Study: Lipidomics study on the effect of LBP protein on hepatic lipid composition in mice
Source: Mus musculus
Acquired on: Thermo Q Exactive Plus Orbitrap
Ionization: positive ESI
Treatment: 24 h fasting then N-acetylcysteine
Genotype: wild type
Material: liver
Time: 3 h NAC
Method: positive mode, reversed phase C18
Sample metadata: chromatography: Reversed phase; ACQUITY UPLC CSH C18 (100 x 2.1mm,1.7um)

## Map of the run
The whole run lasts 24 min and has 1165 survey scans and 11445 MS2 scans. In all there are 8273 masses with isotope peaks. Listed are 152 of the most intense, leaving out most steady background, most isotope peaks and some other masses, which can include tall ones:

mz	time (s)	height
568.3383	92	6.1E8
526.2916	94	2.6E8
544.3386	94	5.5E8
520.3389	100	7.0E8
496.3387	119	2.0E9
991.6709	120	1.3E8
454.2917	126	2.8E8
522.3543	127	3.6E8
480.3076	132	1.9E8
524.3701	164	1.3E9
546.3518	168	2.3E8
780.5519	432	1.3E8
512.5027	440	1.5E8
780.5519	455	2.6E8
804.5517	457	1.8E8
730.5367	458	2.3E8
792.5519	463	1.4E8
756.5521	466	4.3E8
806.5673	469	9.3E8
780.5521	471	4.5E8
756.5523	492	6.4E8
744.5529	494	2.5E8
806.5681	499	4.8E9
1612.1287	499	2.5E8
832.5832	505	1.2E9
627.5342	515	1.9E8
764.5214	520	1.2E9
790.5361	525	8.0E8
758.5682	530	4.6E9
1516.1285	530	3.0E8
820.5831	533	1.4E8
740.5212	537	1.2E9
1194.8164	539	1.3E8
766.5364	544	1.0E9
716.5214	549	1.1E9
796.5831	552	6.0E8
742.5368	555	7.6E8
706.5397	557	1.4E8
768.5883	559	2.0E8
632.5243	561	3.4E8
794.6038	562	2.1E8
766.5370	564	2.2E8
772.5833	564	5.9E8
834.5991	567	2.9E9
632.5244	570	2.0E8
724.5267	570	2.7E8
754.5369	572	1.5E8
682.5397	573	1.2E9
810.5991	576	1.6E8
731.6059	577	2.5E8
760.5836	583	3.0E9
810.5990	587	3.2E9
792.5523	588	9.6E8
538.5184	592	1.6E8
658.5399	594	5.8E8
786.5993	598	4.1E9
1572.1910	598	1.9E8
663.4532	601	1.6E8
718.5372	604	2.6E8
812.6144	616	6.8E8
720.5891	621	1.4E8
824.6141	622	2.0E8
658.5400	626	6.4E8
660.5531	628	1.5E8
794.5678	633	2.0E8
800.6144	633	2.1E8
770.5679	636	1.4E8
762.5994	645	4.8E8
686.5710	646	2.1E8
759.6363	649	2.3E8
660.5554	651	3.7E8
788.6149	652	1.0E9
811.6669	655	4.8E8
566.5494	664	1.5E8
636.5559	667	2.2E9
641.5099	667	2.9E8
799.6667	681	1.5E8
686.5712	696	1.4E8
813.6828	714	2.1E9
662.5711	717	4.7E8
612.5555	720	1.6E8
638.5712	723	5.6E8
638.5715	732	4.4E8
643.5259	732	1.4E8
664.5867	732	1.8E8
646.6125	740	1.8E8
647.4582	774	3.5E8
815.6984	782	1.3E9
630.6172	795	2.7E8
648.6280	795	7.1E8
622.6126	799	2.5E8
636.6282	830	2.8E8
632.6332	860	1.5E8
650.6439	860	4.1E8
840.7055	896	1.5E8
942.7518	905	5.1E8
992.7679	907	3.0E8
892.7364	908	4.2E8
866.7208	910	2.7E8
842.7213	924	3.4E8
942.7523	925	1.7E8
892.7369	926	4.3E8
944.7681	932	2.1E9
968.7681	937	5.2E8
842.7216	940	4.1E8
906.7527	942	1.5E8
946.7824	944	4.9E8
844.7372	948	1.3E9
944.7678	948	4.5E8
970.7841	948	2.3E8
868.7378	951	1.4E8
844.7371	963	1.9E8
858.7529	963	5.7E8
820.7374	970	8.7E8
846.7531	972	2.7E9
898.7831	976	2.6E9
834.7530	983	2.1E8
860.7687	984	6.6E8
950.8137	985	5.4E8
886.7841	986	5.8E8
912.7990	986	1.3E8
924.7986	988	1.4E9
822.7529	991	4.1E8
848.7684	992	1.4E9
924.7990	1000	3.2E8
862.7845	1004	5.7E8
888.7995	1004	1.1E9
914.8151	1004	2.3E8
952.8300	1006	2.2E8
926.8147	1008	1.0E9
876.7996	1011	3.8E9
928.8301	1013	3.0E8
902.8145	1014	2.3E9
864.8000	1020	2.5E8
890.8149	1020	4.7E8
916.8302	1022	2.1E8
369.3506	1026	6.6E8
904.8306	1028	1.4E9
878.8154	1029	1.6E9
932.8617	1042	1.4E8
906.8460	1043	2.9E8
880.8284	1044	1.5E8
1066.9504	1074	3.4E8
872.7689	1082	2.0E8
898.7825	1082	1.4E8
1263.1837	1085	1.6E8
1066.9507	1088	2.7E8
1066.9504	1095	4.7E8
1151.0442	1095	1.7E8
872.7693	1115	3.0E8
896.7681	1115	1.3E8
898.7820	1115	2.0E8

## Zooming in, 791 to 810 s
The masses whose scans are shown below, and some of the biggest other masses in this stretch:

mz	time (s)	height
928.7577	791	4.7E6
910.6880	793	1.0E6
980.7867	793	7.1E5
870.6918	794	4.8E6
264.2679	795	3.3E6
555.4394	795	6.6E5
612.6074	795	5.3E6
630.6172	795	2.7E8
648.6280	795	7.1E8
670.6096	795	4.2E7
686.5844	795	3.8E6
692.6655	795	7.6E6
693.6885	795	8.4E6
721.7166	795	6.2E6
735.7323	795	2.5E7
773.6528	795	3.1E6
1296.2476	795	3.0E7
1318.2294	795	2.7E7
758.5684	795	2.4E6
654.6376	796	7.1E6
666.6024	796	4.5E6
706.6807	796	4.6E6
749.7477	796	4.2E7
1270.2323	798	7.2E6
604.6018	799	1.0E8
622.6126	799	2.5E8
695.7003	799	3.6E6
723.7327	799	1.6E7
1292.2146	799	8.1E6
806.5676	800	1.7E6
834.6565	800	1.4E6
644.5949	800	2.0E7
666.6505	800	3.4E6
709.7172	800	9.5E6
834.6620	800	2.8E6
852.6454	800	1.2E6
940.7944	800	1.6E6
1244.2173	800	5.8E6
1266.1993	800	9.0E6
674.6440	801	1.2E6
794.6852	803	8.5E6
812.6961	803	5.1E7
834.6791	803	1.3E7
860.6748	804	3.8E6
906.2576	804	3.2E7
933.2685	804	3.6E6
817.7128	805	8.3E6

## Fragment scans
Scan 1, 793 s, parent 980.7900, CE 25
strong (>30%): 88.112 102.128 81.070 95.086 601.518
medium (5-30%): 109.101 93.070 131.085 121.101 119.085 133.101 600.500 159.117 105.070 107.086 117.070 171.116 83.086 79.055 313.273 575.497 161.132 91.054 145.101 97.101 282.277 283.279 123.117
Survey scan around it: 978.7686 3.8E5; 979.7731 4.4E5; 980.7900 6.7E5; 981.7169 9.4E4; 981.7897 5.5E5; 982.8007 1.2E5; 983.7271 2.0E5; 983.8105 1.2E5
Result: Fragments with one fitting formula: 159.117 C12H15+, 145.101 C11H13+, 133.101 C10H13+, 131.085 C10H11+, 123.117 C9H15+, 121.101 C9H13+, 119.085 C9H11+, 117.070 C9H9+, 109.101 C8H13+, 107.086 C8H11+, 105.070 C8H9+, 102.128 C6H16N+, 97.101 C7H13+, 95.086 C7H11+, 93.070 C7H9+, 91.054 C7H7+, 88.112 C5H14N+, 83.086 C6H11+, 81.070 C6H9+, 79.055 C6H7+.

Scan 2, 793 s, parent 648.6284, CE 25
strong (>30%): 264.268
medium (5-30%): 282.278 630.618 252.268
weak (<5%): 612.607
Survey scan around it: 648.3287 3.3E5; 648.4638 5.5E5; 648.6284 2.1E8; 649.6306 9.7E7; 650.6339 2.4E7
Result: Cer 18:1;O2/24:1, C42H81NO3, [M+H]+; ceramide by its class-specific fragments.
Assigned peaks: m/z 630.618 C42H80NO2+ loss of H2O

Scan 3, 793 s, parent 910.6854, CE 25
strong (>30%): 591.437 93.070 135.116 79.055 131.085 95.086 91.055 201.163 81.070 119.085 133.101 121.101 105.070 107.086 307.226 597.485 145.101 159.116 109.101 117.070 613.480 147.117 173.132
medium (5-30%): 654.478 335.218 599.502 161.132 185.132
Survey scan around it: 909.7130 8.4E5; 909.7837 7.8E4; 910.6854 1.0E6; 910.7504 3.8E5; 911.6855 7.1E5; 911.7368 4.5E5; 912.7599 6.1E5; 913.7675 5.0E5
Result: The ion is C59H92NO6+. (p = 0.98). Class: Glycerolipids.
Assigned peaks: m/z 79.055 C6H7+; m/z 81.070 C6H9+; m/z 91.055 C7H7+; m/z 93.070 C7H9+; m/z 95.086 C7H11+; m/z 105.070 C8H9+; m/z 107.086 C8H11+; m/z 109.101 C8H13+; m/z 117.070 C9H9+; m/z 119.085 C9H11+; m/z 121.101 C9H13+; m/z 131.085 C10H11+; m/z 133.101 C10H13+; m/z 135.116 C10H15+; m/z 145.101 C11H13+; m/z 147.117 C11H15+; m/z 159.116 C12H15+; m/z 161.132 C12H17+; m/z 173.132 C13H17+; m/z 185.132 C14H17+; m/z 201.163 C15H21+

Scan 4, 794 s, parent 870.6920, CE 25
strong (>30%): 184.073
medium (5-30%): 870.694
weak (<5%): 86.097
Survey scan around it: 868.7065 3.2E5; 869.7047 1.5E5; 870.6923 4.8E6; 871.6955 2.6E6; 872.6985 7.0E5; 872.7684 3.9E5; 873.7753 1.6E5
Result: C50H97NO8P+; most likely C50H96NO8P as [M+H]+. No structure assigned. (p = 0.98).
Assigned peaks: m/z 184.073 C5H15NO4P+; m/z 870.694 C50H97NO8P+ precursor

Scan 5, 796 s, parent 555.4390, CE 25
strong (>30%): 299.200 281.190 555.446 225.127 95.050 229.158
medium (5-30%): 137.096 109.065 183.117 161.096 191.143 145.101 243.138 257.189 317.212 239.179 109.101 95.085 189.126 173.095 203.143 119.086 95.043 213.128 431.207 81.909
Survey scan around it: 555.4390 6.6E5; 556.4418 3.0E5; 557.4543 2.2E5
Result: The ion is C36H59O4+. (p = 0.95).
Assigned peaks: m/z 95.050 C6H7O+; m/z 95.085 C7H11+; m/z 109.065 C7H9O+; m/z 109.101 C8H13+; m/z 119.086 C9H11+; m/z 137.096 C9H13O+; m/z 145.101 C11H13+; m/z 161.096 C11H13O+; m/z 183.117 C14H15+; m/z 191.143 C13H19O+; m/z 203.143 C14H19O+; m/z 213.128 C15H17O+; m/z 225.127 C16H17O+; m/z 229.158 C16H21O+; m/z 239.179 C18H23+; m/z 243.138 C16H19O2+; m/z 281.190 C20H25O+; m/z 317.212 C20H29O3+; m/z 555.446 C36H59O4+ precursor

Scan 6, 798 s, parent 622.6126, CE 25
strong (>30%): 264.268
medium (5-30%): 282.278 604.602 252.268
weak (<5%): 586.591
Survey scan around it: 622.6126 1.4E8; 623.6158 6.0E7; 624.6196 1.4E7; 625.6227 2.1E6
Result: The fragments point to ceramide: Cer 18:1;O2/22:0, C40H79NO3, [M+H]+. Double-bond positions are not determined.
Assigned peaks: m/z 586.591 C40H76NO+ loss of 2 H2O; m/z 604.602 C40H78NO2+ loss of H2O

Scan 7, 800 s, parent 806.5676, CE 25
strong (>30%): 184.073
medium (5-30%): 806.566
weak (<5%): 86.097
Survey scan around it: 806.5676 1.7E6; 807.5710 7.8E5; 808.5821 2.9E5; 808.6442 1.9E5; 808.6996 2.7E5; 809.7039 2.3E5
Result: Lipid: PC 38:6 (C46H80NO8P, [M+H]+).
Assigned peaks: m/z 86.097 C5H12N+; m/z 184.073 C5H15NO4P+; m/z 806.566 C46H81NO8P+ precursor

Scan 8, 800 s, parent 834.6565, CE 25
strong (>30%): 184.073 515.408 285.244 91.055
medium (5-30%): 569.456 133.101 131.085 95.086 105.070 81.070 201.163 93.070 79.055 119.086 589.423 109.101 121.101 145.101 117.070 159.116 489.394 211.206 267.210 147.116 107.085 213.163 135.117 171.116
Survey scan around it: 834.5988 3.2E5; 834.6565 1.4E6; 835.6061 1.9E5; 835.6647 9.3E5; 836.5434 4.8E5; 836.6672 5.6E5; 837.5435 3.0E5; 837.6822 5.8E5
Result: [M+NH4]+ of TG 50:9, C53H84O6 (rule-based lipid annotation). Sum composition; the individual chains are not resolved.
Assigned peaks: m/z 79.055 C6H7+; m/z 81.070 C6H9+; m/z 91.055 C7H7+; m/z 93.070 C7H9+; m/z 95.086 C7H11+; m/z 105.070 C8H9+; m/z 107.085 C8H11+; m/z 109.101 C8H13+; m/z 117.070 C9H9+; m/z 119.086 C9H11+; m/z 121.101 C9H13+; m/z 131.085 C10H11+; m/z 133.101 C10H13+; m/z 135.117 C10H15+; m/z 145.101 C11H13+; m/z 147.116 C11H15+; m/z 159.116 C12H15+; m/z 171.116 C13H15+; m/z 211.206 C14H27O+; m/z 285.244 C17H33O3+; m/z 489.394 C31H53O4+; m/z 515.408 C33H55O4+; m/z 569.456 C37H61O4+

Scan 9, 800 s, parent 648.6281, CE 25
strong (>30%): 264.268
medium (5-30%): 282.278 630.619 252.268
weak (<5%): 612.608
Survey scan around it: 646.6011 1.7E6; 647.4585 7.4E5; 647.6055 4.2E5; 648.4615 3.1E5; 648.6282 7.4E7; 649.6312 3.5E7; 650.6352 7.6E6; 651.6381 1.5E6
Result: Level 3: Cer 18:1;O2/24:1 | C42H81NO3 | [M+H]+.
Assigned peaks: m/z 252.268 C17H34N+; m/z 282.278 C18H36NO+; m/z 630.619 C42H80NO2+ loss of H2O

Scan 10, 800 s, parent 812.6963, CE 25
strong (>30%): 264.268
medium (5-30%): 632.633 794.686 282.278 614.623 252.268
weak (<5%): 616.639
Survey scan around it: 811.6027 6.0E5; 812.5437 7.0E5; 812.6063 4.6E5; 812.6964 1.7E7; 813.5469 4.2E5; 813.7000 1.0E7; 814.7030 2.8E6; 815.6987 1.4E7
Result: Fragments are those of a hexosylceramide. Mass fits HexCer 18:1;O2/24:0, C48H93NO8, as [M+H]+.
Assigned peaks: m/z 252.268 C17H34N+; m/z 614.623 C42H80NO+; m/z 632.633 C42H82NO2+; m/z 794.686 C48H92NO7+ loss of H2O

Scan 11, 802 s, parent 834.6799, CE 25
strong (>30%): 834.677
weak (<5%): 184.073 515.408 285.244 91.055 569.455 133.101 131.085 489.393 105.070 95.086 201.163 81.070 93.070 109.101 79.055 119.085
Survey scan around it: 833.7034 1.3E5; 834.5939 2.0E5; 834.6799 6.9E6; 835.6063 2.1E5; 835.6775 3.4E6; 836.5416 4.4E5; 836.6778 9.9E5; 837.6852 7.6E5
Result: Elutes with scan 10, and the two masses fit one molecule, C48H93NO8, as [M+H]+ there and [M+Na]+ here. Going by this scan only: Fragments with one fitting formula: 133.101 C10H13+, 131.085 C10H11+, 119.085 C9H11+, 109.101 C8H13+, 105.070 C8H9+, 95.086 C7H11+, 93.070 C7H9+, 91.055 C7H7+, 81.070 C6H9+, 79.055 C6H7+. Often a marker: 91.055 (benzyl or tropylium); isomers are possible.

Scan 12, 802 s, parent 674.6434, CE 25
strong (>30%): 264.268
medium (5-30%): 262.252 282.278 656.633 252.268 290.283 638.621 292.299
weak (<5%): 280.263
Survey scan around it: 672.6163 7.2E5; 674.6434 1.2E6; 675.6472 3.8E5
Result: Level 3: Cer 18:1;O2/26:2 | C44H83NO3 | [M+H]+.
Assigned peaks: m/z 252.268 C17H34N+; m/z 262.252 C18H32N+; m/z 280.263 C18H34NO+; m/z 282.278 C18H36NO+; m/z 656.633 C44H82NO2+ loss of H2O

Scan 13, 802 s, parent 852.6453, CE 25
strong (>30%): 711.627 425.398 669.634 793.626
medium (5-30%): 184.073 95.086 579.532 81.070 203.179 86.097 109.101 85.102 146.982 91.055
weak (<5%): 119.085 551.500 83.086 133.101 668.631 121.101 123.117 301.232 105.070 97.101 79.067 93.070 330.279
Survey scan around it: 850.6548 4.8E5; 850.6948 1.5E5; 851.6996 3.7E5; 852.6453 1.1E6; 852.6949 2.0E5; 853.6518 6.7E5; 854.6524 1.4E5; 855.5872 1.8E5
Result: The ion is C49H91NO8P+. (p = 0.99).
Assigned peaks: m/z 81.070 C6H9+; m/z 83.086 C6H11+; m/z 85.102 C6H13+; m/z 86.097 C5H12N+; m/z 91.055 C7H7+; m/z 95.086 C7H11+; m/z 109.101 C8H13+; m/z 119.085 C9H11+; m/z 133.101 C10H13+; m/z 184.073 C5H15NO4P+; m/z 203.179 C15H23+; m/z 669.634 C42H86O3P+; m/z 711.627 C47H83O4+

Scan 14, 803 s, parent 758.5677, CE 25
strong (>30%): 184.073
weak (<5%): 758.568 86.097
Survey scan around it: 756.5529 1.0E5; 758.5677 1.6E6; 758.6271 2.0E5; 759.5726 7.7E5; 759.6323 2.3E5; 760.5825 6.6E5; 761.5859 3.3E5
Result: [M+H]+ of PC 34:2, C42H80NO8P. (p = 0.99).
Assigned peaks: m/z 184.073 C5H15NO4P+; m/z 758.568 C42H81NO8P+ precursor

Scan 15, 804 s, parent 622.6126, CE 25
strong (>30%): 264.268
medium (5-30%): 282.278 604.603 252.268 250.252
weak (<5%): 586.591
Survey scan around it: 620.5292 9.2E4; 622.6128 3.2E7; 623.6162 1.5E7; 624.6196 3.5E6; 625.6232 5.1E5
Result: Level 3: Cer 18:1;O2/22:0 | C40H79NO3 | [M+H]+.
Assigned peaks: m/z 264.268 C18H34N+; m/z 586.591 C40H76NO+ loss of 2 H2O; m/z 604.603 C40H78NO2+ loss of H2O

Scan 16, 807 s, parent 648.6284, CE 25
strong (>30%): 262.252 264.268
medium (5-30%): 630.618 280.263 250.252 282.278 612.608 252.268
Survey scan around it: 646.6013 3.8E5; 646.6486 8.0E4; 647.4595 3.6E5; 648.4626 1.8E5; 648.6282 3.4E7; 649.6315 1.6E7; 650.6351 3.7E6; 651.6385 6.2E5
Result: [M+H]+ of Cer 42:2;O2, C42H81NO3 (rule-based lipid annotation).
Assigned peaks: m/z 612.608 C42H78NO+ loss of 2 H2O; m/z 630.618 C42H80NO2+ loss of H2O

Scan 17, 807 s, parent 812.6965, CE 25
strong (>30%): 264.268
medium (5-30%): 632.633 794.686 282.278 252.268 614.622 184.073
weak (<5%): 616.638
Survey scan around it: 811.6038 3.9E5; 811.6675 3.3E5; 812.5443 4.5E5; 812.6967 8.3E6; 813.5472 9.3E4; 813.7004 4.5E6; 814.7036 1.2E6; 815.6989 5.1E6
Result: Lipid: HexCer 18:1;O2/24:0 (C48H93NO8, [M+H]+).
Assigned peaks: m/z 632.633 C42H82NO2+; m/z 794.686 C48H92NO7+ loss of H2O

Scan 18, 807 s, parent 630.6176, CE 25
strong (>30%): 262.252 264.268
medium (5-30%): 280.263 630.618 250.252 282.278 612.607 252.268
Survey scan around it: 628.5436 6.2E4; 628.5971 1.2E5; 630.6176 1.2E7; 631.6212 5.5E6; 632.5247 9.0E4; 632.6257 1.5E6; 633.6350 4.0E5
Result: This mass peaks at the same time as that of scan 2, and together they fit one molecule, C42H81NO3, as [M+H]+ there and [M+H-H2O]+ here. So this ion is probably C42H80NO2+.
Assigned peaks: m/z 250.252 C17H32N+; m/z 252.268 C17H34N+; m/z 262.252 C18H32N+; m/z 612.607 C42H78NO+ loss of H2O; m/z 630.618 C42H80NO2+ precursor

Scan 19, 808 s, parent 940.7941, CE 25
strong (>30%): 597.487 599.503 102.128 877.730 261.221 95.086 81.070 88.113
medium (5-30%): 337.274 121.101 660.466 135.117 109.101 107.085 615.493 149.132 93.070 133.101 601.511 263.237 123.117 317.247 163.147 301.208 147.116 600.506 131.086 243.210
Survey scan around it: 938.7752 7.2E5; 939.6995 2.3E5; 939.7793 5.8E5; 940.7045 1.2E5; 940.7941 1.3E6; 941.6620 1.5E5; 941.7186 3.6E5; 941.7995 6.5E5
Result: The ion is C59H106NO7+. (p = 0.92).
Assigned peaks: m/z 81.070 C6H9+; m/z 93.070 C7H9+; m/z 95.086 C7H11+; m/z 107.085 C8H11+; m/z 109.101 C8H13+; m/z 121.101 C9H13+; m/z 123.117 C9H15+; m/z 131.086 C10H11+; m/z 133.101 C10H13+; m/z 135.117 C10H15+; m/z 147.116 C11H15+; m/z 243.210 C18H27+; m/z 261.221 C18H29O+; m/z 263.237 C18H31O+; m/z 317.247 C21H33O2+; m/z 337.274 C21H37O3+; m/z 597.487 C39H65O4+; m/z 599.503 C39H67O4+; m/z 877.730 C57H97O6+

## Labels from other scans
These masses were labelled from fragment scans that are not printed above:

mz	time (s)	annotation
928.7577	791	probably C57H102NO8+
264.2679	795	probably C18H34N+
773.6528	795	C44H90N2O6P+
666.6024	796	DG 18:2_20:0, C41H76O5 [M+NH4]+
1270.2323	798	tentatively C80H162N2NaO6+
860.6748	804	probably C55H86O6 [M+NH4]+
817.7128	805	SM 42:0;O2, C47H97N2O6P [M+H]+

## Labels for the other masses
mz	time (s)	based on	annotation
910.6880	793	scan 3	C59H92NO6+
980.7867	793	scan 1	unassigned
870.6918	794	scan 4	probably C50H96NO8P [M+H]+
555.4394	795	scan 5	C36H59O4+
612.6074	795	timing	probably [M+H-2H2O]+ of the molecule that gives 648.6280 (Cer 18:1;O2/24:1)
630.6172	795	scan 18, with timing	probably [M+H-H2O]+ of the molecule that gives 648.6280 (Cer 18:1;O2/24:1)
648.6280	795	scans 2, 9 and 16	Cer 18:1;O2/24:1, C42H81NO3 [M+H]+
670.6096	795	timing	probably [M+Na]+ of the molecule that gives 648.6280 (Cer 18:1;O2/24:1)
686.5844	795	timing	probably [M+K]+ of the molecule that gives 648.6280 (Cer 18:1;O2/24:1)
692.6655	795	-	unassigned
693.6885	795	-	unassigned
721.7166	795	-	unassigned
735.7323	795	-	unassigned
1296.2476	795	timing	probably [2M+H]+ of the molecule that gives 648.6280 (Cer 18:1;O2/24:1)
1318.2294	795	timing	probably [2M+Na]+ of the molecule that gives 648.6280 (Cer 18:1;O2/24:1)
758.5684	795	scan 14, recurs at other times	PC 34:2, C42H80NO8P [M+H]+ (perhaps background, or a peak's tail)
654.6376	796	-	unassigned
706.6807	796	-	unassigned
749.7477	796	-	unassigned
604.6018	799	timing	probably [M+H-H2O]+ of the molecule that gives 622.6126 (Cer 18:1;O2/22:0)
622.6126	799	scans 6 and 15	Cer 18:1;O2/22:0, C40H79NO3 [M+H]+
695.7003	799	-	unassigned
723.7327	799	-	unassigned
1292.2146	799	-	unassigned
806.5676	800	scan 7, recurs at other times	PC 38:6, C46H80NO8P [M+H]+ (perhaps background, or a peak's tail)
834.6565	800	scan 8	TG 50:9, C53H84O6 [M+NH4]+
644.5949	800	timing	probably [M+Na]+ of the molecule that gives 622.6126 (Cer 18:1;O2/22:0)
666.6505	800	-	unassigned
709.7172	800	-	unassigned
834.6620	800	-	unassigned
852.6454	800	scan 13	C49H91NO8P+
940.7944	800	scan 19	C59H106NO7+
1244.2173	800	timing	probably [2M+H]+ of the molecule that gives 622.6126 (Cer 18:1;O2/22:0)
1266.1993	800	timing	probably [2M+Na]+ of the molecule that gives 622.6126 (Cer 18:1;O2/22:0)
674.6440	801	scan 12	Cer 18:1;O2/26:2, C44H83NO3 [M+H]+
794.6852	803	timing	probably [M+H-H2O]+ of the molecule that gives 812.6961 (HexCer 18:1;O2/24:0)
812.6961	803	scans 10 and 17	HexCer 18:1;O2/24:0, C48H93NO8 [M+H]+
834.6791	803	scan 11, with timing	probably [M+Na]+ of the molecule that gives 812.6961 (HexCer 18:1;O2/24:0)
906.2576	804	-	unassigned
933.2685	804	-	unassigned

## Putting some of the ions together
- At 795 s, 7 masses probably come from one molecule, Cer 18:1;O2/24:1 (C42H81NO3): 648.6280 [M+H]+, 670.6096 [M+Na]+, 686.5844 [M+K]+, 630.6172 [M+H-H2O]+, 612.6074 [M+H-2H2O]+, 1296.2476 [2M+H]+ and 1318.2294 [2M+Na]+.
- At 799 s, 5 masses probably come from one molecule, Cer 18:1;O2/22:0 (C40H79NO3): 622.6126 [M+H]+, 644.5949 [M+Na]+, 604.6018 [M+H-H2O]+, 1244.2173 [2M+H]+ and 1266.1993 [2M+Na]+.
- At 803 s, 3 masses probably come from one molecule, HexCer 18:1;O2/24:0 (C48H93NO8): 812.6961 [M+H]+, 834.6791 [M+Na]+ and 794.6852 [M+H-H2O]+.